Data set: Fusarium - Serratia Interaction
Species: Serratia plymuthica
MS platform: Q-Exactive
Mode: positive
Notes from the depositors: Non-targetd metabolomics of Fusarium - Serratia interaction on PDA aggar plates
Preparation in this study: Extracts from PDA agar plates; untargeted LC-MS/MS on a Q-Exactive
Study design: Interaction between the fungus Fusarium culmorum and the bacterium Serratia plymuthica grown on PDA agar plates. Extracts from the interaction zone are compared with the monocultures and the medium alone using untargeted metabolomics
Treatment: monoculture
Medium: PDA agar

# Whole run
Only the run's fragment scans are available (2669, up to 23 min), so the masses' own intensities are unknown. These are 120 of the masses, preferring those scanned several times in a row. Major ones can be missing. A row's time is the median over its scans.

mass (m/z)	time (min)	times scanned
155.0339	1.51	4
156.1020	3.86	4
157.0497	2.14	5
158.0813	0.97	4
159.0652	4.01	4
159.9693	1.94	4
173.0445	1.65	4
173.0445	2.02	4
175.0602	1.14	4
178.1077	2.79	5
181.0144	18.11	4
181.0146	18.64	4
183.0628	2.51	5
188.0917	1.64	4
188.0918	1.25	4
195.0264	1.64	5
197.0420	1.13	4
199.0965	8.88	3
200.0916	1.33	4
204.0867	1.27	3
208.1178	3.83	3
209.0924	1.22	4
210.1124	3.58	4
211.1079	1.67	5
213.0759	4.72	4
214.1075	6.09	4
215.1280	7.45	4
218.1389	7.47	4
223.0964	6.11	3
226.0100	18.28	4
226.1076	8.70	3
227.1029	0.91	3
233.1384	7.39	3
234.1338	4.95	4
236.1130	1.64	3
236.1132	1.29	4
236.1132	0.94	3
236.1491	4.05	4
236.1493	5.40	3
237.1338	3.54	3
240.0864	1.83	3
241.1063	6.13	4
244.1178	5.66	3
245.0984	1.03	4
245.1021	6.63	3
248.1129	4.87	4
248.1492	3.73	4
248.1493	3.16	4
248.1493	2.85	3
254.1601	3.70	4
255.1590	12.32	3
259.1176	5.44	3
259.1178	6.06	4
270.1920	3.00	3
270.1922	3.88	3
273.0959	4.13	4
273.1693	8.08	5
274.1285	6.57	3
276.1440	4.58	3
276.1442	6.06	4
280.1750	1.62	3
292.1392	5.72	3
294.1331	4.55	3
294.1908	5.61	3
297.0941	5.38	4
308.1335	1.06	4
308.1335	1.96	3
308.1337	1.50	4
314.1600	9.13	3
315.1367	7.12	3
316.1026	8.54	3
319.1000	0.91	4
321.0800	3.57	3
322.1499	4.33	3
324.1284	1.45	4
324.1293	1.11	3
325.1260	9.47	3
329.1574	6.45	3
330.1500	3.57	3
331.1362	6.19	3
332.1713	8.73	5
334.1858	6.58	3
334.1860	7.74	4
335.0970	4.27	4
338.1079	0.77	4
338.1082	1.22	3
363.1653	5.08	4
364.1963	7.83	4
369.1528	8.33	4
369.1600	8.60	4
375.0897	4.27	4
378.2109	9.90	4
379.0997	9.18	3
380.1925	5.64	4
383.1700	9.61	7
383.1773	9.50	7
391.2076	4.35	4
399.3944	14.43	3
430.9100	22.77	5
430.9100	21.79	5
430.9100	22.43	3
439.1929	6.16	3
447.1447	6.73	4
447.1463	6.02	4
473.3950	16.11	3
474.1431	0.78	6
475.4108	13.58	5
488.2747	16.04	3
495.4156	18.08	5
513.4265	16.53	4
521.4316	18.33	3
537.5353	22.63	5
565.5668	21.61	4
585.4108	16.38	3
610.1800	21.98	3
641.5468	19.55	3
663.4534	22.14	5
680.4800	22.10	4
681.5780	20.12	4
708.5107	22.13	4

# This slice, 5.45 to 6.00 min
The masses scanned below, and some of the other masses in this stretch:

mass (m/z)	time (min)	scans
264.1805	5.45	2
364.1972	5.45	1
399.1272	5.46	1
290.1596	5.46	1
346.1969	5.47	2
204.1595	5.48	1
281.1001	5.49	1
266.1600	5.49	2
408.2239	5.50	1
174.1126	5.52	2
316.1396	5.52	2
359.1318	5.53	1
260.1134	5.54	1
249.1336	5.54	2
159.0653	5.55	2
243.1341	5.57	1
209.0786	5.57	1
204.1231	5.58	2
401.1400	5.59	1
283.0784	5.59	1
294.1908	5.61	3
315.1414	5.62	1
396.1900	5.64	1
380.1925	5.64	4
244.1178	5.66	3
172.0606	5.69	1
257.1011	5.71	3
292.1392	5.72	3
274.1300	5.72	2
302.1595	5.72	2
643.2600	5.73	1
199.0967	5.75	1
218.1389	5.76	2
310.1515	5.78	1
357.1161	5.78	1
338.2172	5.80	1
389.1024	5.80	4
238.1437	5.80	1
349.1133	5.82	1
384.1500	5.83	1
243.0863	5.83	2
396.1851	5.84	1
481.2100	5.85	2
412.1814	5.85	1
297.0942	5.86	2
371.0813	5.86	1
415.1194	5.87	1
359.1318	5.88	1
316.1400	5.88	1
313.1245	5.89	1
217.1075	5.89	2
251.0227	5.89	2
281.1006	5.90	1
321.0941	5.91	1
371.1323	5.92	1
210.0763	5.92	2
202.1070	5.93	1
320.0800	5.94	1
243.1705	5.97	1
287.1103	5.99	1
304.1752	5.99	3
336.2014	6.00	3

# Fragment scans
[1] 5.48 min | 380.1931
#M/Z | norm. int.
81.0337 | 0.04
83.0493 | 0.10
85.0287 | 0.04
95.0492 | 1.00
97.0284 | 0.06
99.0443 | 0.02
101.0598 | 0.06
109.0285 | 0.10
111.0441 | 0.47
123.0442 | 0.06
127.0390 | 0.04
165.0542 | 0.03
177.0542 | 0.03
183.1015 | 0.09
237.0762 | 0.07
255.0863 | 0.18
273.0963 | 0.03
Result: By mass alone: 123.0442 C7H7O2+, 111.0441 C6H7O2+, 109.0285 C6H5O2+, 101.0598 C5H9O2+, 97.0284 C5H5O2+, 95.0492 C6H7O+, 83.0493 C5H7O+.

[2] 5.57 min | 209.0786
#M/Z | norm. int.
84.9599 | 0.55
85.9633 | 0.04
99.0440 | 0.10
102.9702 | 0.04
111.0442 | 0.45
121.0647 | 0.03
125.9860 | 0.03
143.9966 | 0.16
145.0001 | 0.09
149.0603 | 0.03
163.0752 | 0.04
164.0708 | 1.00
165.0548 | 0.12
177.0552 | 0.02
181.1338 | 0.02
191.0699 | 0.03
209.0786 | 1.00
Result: Ion formula probably C9H14NaO4+. Another ion of the same compound would help confirm this.

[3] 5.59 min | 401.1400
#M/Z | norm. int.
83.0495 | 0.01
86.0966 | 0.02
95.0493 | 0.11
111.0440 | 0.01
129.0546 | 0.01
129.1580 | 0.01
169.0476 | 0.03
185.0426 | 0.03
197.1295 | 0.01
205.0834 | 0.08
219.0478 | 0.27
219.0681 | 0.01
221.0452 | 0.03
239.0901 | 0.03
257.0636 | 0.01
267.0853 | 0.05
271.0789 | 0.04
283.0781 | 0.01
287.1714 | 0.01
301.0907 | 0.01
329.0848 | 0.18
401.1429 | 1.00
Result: By mass alone: 95.0493 C6H7O+, 86.0966 C5H12N+.

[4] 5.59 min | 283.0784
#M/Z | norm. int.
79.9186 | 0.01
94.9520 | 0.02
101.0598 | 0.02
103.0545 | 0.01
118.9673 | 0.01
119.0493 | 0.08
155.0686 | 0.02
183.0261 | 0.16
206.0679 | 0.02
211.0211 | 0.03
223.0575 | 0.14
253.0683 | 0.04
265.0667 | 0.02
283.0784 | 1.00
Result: Ion formula probably C11H16NaO7+.
Peak assignments:
m/z 283.0784 precursor
m/z 253.0683 C10H14NaO6+ loss of CH2O
m/z 223.0575 C9H12NaO5+ loss of C2H4O2
m/z 211.0211 C7H8NaO6+ loss of C4H8O
m/z 183.0261 C6H8NaO5+ loss of C5H8O2
m/z 155.0686 C6H12NaO3+ loss of C5H4O4
m/z 119.0493 C8H7O+
m/z 103.0545 C8H7+
m/z 101.0598 C5H9O2+ loss of C6H7NaO5

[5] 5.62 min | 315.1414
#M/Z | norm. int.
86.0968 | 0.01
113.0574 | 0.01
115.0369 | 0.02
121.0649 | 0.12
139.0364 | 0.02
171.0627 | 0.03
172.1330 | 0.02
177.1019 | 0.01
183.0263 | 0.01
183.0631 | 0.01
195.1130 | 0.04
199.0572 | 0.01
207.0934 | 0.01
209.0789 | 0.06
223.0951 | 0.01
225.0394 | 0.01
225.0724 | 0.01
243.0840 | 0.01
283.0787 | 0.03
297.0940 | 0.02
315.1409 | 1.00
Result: By mass alone: 121.0649 C8H9O+, 86.0968 C5H12N+.

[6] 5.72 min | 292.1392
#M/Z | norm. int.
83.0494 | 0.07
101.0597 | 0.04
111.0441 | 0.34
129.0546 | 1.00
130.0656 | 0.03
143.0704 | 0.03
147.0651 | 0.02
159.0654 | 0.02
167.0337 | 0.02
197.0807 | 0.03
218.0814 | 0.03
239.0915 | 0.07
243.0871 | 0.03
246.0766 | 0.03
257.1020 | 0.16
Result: Composition C12H22NO7+; not identified further.
Peak assignments:
m/z 257.1020 C12H17O6+ loss of H2O + NH3
m/z 239.0915 C12H15O5+ loss of 2 H2O + NH3
m/z 129.0546 C6H9O3+ loss of C6H13NO4
m/z 111.0441 C6H7O2+ loss of C6H15NO5
m/z 83.0494 C5H7O+

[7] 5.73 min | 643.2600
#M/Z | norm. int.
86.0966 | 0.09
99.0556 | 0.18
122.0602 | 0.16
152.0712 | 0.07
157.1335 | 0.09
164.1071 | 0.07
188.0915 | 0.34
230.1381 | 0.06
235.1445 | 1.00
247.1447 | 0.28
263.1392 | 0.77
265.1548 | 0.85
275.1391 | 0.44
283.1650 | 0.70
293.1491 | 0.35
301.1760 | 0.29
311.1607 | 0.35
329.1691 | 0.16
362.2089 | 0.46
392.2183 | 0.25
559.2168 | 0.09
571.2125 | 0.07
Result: By mass alone: 164.1071 C10H14NO+, 157.1335 C8H17N2O+, 152.0712 C8H10NO2+, 122.0602 C7H8NO+, 99.0556 C4H7N2O+, 86.0966 C5H12N+.

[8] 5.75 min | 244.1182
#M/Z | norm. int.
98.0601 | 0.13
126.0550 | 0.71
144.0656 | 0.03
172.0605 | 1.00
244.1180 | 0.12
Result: Composition C11H18NO5+; not identified further.
Peak assignments:
m/z 244.1180 precursor
m/z 172.0605 C7H10NO4+ loss of C4H8O
m/z 126.0550 C6H8NO2+ loss of C5H10O3
m/z 98.0601 C5H8NO+ loss of C6H10O4

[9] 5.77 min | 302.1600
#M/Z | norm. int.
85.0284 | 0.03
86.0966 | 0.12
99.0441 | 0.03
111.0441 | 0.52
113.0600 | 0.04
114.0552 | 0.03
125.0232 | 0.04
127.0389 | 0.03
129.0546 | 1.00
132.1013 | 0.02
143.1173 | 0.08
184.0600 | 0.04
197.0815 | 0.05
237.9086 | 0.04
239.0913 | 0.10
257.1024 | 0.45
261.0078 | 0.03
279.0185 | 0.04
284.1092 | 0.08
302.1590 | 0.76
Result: Ion formula probably C14H24NO6+. Another ion of the same compound would help confirm this.
Peak assignments:
m/z 302.1590 precursor
m/z 257.1024 C12H17O6+ loss of C2H7N
m/z 239.0913 C12H15O5+
m/z 197.0815 C10H13O4+ loss of C4H11NO2
m/z 129.0546 C6H9O3+ loss of C8H15NO3
m/z 125.0232 C6H5O3+ loss of C8H19NO3
m/z 111.0441 C6H7O2+ loss of C8H17NO4
m/z 86.0966 C5H12N+

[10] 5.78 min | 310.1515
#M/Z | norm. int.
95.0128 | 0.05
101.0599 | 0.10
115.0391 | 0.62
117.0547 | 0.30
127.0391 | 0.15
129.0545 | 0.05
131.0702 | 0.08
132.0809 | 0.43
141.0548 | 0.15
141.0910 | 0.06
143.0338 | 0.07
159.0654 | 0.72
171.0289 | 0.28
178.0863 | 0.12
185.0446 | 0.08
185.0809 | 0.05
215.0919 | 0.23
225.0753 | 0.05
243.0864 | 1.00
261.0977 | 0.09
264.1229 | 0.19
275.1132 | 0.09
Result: By mass alone: 141.0910 C8H13O2+, 132.0809 C9H10N+, 117.0547 C5H9O3+, 115.0391 C5H7O3+, 101.0599 C5H9O2+.

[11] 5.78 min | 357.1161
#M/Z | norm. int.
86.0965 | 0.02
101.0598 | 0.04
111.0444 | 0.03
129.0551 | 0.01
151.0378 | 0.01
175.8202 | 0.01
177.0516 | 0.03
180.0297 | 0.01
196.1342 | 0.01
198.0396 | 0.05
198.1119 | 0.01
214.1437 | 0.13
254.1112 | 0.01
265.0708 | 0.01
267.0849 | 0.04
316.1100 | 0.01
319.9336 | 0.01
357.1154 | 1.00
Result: Losses from the precursor: C6H12O6 to 177.0516. By mass alone: 129.0551 C6H9O3+, 111.0444 C6H7O2+, 101.0598 C5H9O2+, 86.0965 C5H12N+.

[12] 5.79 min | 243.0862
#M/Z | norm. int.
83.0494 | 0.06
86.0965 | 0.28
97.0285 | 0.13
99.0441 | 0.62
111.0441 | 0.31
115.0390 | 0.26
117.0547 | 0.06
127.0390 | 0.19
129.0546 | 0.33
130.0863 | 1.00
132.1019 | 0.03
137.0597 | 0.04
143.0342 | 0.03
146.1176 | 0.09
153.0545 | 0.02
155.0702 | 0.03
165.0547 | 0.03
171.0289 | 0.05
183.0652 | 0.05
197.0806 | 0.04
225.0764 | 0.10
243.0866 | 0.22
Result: Losses from the precursor: H2O to 225.0764, C5H8O4 to 111.0441, C6H10O4 to 97.0285. By mass alone: 129.0546 C6H9O3+, 127.0390 C6H7O3+, 117.0547 C5H9O3+, 115.0390 C5H7O3+, 111.0441 C6H7O2+, 99.0441 C5H7O2+, 97.0285 C5H5O2+, 83.0494 C5H7O+.

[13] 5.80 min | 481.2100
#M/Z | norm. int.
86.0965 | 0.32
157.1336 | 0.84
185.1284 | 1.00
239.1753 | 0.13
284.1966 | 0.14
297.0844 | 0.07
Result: By mass alone: 157.1336 C8H17N2O+, 86.0965 C5H12N+. Often a marker: 86.0965 (leucine or isoleucine immonium); isomers are possible.

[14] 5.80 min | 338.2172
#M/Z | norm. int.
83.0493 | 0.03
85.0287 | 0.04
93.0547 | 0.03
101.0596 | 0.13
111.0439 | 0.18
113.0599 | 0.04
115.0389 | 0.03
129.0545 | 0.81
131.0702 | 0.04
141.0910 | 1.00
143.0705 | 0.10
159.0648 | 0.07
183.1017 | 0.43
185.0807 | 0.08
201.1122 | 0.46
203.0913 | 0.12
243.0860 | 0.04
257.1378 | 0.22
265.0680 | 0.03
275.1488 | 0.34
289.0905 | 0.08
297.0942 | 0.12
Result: Ion C15H32NO7+, likely [M+NH4]+ of C15H28O7; structure open.
Peak assignments:
m/z 275.1488 C13H23O6+
m/z 257.1378 C13H21O5+
m/z 185.0807 C9H13O4+
m/z 183.1017 C10H15O3+
m/z 159.0648 C7H11O4+
m/z 143.0705 C7H11O3+
m/z 141.0910 C8H13O2+
m/z 129.0545 C6H9O3+
m/z 113.0599 C6H9O2+
m/z 111.0439 C6H7O2+
m/z 101.0596 C5H9O2+

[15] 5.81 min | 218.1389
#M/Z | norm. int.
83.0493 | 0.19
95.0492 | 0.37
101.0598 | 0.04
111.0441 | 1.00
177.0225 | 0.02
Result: Ion C10H20NO4+, likely [M+NH4]+ of C10H16O4; structure open.
Candidates for C10H16O4 [M+NH4]+, with the chance of each:
[5-(2-ethoxyethoxymethyl)furan-2-yl]methanol, CCOCCOCc1ccc(CO)o1 24%
something else 76%
Peak assignments:
m/z 111.0441 C6H7O2+
m/z 101.0598 C5H9O2+ loss of C5H11NO2
m/z 95.0492 C6H7O+
m/z 83.0493 C5H7O+ loss of C5H13NO3

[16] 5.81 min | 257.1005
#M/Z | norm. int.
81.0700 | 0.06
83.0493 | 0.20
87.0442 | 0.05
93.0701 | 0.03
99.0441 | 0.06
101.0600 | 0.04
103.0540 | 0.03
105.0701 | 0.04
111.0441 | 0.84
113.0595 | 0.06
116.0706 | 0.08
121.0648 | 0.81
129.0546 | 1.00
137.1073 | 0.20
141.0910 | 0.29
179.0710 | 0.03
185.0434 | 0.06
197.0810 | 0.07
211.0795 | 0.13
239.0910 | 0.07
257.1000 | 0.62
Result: The ion at 129.0546 would be the monomer if this is a proton-bound dimer. By mass alone: 141.0910 C8H13O2+, 137.1073 C8H13N2+, 129.0546 C6H9O3+, 121.0648 C8H9O+, 116.0706 C5H10NO2+, 111.0441 C6H7O2+, 99.0441 C5H7O2+, 87.0442 C4H7O2+, 83.0493 C5H7O+, 81.0700 C6H9+.

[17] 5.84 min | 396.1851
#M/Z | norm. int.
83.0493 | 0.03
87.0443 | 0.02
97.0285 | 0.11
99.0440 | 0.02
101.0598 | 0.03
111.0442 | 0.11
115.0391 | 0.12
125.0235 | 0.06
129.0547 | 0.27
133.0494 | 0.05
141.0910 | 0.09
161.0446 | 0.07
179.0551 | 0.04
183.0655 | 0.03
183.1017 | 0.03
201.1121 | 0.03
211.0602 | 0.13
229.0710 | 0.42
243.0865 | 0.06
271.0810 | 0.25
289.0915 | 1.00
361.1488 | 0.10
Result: Losses from the precursor: H2O + NH3 to 361.1488. By mass alone: 141.0910 C8H13O2+, 129.0547 C6H9O3+, 125.0235 C6H5O3+, 115.0391 C5H7O3+, 111.0442 C6H7O2+, 97.0285 C5H5O2+.

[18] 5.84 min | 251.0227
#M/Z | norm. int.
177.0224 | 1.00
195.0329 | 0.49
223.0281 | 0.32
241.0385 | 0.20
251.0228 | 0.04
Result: Likely calcium adduct ion: CaC10H11O5+.

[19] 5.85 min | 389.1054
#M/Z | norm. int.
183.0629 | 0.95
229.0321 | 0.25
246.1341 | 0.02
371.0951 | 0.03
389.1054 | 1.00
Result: Ion C14H22NaO11+, likely [M+Na]+ of C14H22O11; structure open.
Peak assignments:
m/z 389.1054 precursor
m/z 229.0321 C7H10NaO7+ loss of C7H12O4
m/z 183.0629 C7H12NaO4+

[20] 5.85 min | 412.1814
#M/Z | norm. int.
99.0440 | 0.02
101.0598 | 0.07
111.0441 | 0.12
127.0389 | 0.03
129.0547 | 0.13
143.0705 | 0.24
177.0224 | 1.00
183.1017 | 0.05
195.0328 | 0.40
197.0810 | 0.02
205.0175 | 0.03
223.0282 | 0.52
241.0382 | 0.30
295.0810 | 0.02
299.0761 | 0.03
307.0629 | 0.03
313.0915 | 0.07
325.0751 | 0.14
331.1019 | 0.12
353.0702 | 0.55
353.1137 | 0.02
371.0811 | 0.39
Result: Composition C16H30NO11+; not identified further. This scan alone may not settle the call.

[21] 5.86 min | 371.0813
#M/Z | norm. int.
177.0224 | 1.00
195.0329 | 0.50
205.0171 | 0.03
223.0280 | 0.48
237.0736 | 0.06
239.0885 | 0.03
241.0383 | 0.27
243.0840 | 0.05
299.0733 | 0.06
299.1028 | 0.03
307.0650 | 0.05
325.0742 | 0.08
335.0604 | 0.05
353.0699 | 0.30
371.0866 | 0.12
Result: Losses from the precursor: H2O to 353.0699. Formula candidates: C17H15N4O4S+, score 0.56; C11H16N4NaO9+, score 0.11. The first would be C17H14N4O4S as [M+H]+. Under C17H15N4O4S+: fragments: 353.0699 C17H13N4O3S+, 335.0604 C17H11N4O2S+, 325.0742 C16H13N4O2S+, 307.0650 C16H11N4OS+, 243.0840 C15H15OS+, 241.0383 C8H9N4O3S+, 195.0329 C7H7N4OS+.

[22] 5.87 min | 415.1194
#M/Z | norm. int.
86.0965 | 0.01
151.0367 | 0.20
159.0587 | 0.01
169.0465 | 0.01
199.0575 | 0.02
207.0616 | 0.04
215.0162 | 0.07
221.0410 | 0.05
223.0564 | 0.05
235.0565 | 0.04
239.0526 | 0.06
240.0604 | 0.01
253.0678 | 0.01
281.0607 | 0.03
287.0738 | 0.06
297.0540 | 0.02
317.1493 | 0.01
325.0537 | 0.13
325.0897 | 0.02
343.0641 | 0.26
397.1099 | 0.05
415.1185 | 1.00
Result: Ion C16H24NaO11+, likely [M+Na]+ of C16H24O11; structure open.
Peak assignments:
m/z 415.1185 precursor
m/z 397.1099 C16H22NaO10+ loss of H2O
m/z 343.0641 C12H16NaO10+ loss of C4H8O
m/z 325.0897 C13H18NaO8+ loss of C3H6O3
m/z 287.0738 C10H16NaO8+ loss of C6H8O3
m/z 239.0526 C9H12NaO6+ loss of C7H12O5
m/z 235.0565 C10H12NaO5+ loss of C6H12O6
m/z 221.0410 C9H10NaO5+ loss of C7H14O6
m/z 215.0162 C6H8NaO7+
m/z 199.0575 C7H12NaO5+
m/z 169.0465 C6H10NaO4+
m/z 151.0367 C6H8NaO3+

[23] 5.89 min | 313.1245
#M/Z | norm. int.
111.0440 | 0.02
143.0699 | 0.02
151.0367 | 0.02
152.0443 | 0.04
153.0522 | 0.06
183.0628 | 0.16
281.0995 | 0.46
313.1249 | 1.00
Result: Formula candidates: C13H22NaO7+, score 0.11.

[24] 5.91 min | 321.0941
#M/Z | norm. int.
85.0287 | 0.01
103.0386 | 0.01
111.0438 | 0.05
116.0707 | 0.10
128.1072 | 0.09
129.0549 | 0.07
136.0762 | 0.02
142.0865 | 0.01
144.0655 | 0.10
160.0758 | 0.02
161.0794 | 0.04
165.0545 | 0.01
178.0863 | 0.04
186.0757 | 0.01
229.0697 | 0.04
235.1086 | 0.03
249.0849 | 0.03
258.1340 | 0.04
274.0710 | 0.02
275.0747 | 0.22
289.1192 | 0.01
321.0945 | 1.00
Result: Composition C14H18NaO7+; not identified further. Another ion of the same compound would help confirm this.

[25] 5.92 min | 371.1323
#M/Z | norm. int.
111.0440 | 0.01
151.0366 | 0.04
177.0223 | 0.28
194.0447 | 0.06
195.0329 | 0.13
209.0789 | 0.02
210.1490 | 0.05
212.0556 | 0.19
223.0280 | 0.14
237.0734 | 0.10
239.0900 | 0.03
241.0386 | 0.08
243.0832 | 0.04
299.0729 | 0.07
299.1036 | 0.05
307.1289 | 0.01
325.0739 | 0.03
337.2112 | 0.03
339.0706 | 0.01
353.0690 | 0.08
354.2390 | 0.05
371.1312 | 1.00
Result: Losses from the precursor: C5H8O4 to 239.0900. By mass alone: 111.0440 C6H7O2+.

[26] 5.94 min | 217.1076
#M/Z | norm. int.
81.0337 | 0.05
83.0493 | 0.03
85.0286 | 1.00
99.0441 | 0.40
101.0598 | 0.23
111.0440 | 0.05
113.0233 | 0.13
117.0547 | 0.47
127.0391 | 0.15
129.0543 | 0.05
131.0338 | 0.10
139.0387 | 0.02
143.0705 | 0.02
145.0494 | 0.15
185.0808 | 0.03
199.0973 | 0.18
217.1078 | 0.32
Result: Ion formula probably C10H17O5+.
Peak assignments:
m/z 217.1078 precursor
m/z 199.0973 C10H15O4+ loss of H2O
m/z 145.0494 C6H9O4+ loss of C4H8O
m/z 131.0338 C5H7O4+ loss of C5H10O
m/z 129.0543 C6H9O3+ loss of C4H8O2
m/z 127.0391 C6H7O3+ loss of C4H10O2
m/z 117.0547 C5H9O3+ loss of C5H8O2
m/z 113.0233 C5H5O3+ loss of C5H12O2
m/z 111.0440 C6H7O2+ loss of C4H10O3
m/z 101.0598 C5H9O2+ loss of C5H8O3
m/z 99.0441 C5H7O2+ loss of C5H10O3
m/z 85.0286 C4H5O2+ loss of C6H12O3
m/z 81.0337 C5H5O+ loss of C5H12O4

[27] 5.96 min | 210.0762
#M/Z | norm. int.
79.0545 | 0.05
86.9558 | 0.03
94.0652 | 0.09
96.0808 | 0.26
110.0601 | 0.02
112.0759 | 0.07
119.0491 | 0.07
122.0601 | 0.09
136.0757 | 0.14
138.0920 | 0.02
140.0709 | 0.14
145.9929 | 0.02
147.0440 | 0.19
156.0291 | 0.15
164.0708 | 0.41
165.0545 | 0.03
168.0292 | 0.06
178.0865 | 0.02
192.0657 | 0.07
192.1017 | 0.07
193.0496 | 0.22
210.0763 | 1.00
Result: Composition C10H12NO4+; not identified further.
Peak assignments:
m/z 210.0763 precursor
m/z 193.0496 C10H9O4+ loss of NH3
m/z 192.0657 C10H10NO3+ loss of H2O
m/z 168.0292 C7H6NO4+ loss of C3H6
m/z 165.0545 C9H9O3+ loss of CH3NO
m/z 164.0708 C9H10NO2+ loss of CH2O2
m/z 156.0291 C6H6NO4+ loss of C4H6
m/z 147.0440 C9H7O2+ loss of CH5NO2
m/z 140.0709 C7H10NO2+ loss of C3H2O2
m/z 138.0920 C8H12NO+ loss of C2O3
m/z 136.0757 C8H10NO+ loss of C2H2O3
m/z 122.0601 C7H8NO+ loss of C3H4O3
m/z 119.0491 C8H7O+ loss of C2H5NO3
m/z 112.0759 C6H10NO+ loss of C4H2O3
m/z 110.0601 C6H8NO+ loss of C4H4O3
m/z 96.0808 C6H10N+ loss of C4H2O4
m/z 94.0652 C6H8N+ loss of C4H4O4
m/z 79.0545 C6H7+ loss of C4H5NO4

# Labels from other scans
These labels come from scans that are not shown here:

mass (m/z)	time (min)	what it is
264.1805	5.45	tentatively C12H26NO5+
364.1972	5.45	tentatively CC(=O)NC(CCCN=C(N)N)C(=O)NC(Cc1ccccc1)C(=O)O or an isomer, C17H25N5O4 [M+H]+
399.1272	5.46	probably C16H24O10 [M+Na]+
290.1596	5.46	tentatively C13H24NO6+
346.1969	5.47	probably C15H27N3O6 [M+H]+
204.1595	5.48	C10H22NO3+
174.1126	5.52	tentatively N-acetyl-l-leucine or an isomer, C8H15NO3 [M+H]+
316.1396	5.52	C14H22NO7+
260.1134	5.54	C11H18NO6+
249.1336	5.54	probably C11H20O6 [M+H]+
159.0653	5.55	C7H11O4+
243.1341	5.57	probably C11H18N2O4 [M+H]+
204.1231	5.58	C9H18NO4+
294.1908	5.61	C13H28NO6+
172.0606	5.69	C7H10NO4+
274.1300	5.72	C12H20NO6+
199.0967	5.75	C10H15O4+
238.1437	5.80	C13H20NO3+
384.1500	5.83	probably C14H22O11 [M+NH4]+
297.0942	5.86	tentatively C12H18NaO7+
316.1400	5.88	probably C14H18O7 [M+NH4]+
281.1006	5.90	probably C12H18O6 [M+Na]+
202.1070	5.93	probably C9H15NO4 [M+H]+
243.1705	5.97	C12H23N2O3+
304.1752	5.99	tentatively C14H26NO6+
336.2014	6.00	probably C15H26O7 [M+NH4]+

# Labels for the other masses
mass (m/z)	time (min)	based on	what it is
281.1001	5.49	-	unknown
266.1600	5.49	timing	probably [M+NH4]+ of the molecule that gives 249.1336 (C11H20O6)
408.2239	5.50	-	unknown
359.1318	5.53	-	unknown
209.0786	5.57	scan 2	tentatively C9H14NaO4+
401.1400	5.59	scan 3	unknown
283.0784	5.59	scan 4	tentatively C11H16NaO7+
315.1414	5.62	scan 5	unknown
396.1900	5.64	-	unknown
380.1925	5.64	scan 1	unknown
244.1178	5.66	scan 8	C11H18NO5+
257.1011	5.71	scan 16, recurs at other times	unknown (perhaps background, or a peak's tail)
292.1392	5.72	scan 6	C12H22NO7+
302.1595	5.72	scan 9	tentatively C14H24NO6+
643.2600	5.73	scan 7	unknown
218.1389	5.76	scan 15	probably C10H16O4 [M+NH4]+
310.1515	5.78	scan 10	unknown
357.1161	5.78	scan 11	unknown
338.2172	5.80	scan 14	probably C15H28O7 [M+NH4]+
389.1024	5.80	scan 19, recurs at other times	probably C14H22O11 [M+Na]+ (perhaps background, or a peak's tail)
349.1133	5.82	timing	probably [M+H-H2O]+ of the molecule that gives 384.1500 (C14H22O11)
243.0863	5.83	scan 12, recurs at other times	unknown (perhaps background, or a peak's tail)
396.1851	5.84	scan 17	unknown
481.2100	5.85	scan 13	unknown
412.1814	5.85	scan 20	probably C16H30NO11+
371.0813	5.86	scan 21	unknown
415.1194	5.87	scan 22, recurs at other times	probably C16H24O11 [M+Na]+ (perhaps background, or a peak's tail)
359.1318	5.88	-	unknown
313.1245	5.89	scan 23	unknown
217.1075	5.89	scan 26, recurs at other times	tentatively C10H17O5+ (perhaps background, or a peak's tail)
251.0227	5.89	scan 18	probably a calcium adduct ion
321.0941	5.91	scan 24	probably C14H18NaO7+
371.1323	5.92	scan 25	unknown
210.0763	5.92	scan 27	C10H12NO4+
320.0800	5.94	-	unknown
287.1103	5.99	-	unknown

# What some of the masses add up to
- At 5.54 min, 2 masses probably come from one molecule, C11H20O6: 249.1336 [M+H]+ and 266.1600 [M+NH4]+.
- At 5.83 min, 2 masses probably come from one molecule, C14H22O11: 384.1500 [M+NH4]+ and 349.1133 [M+H-H2O]+.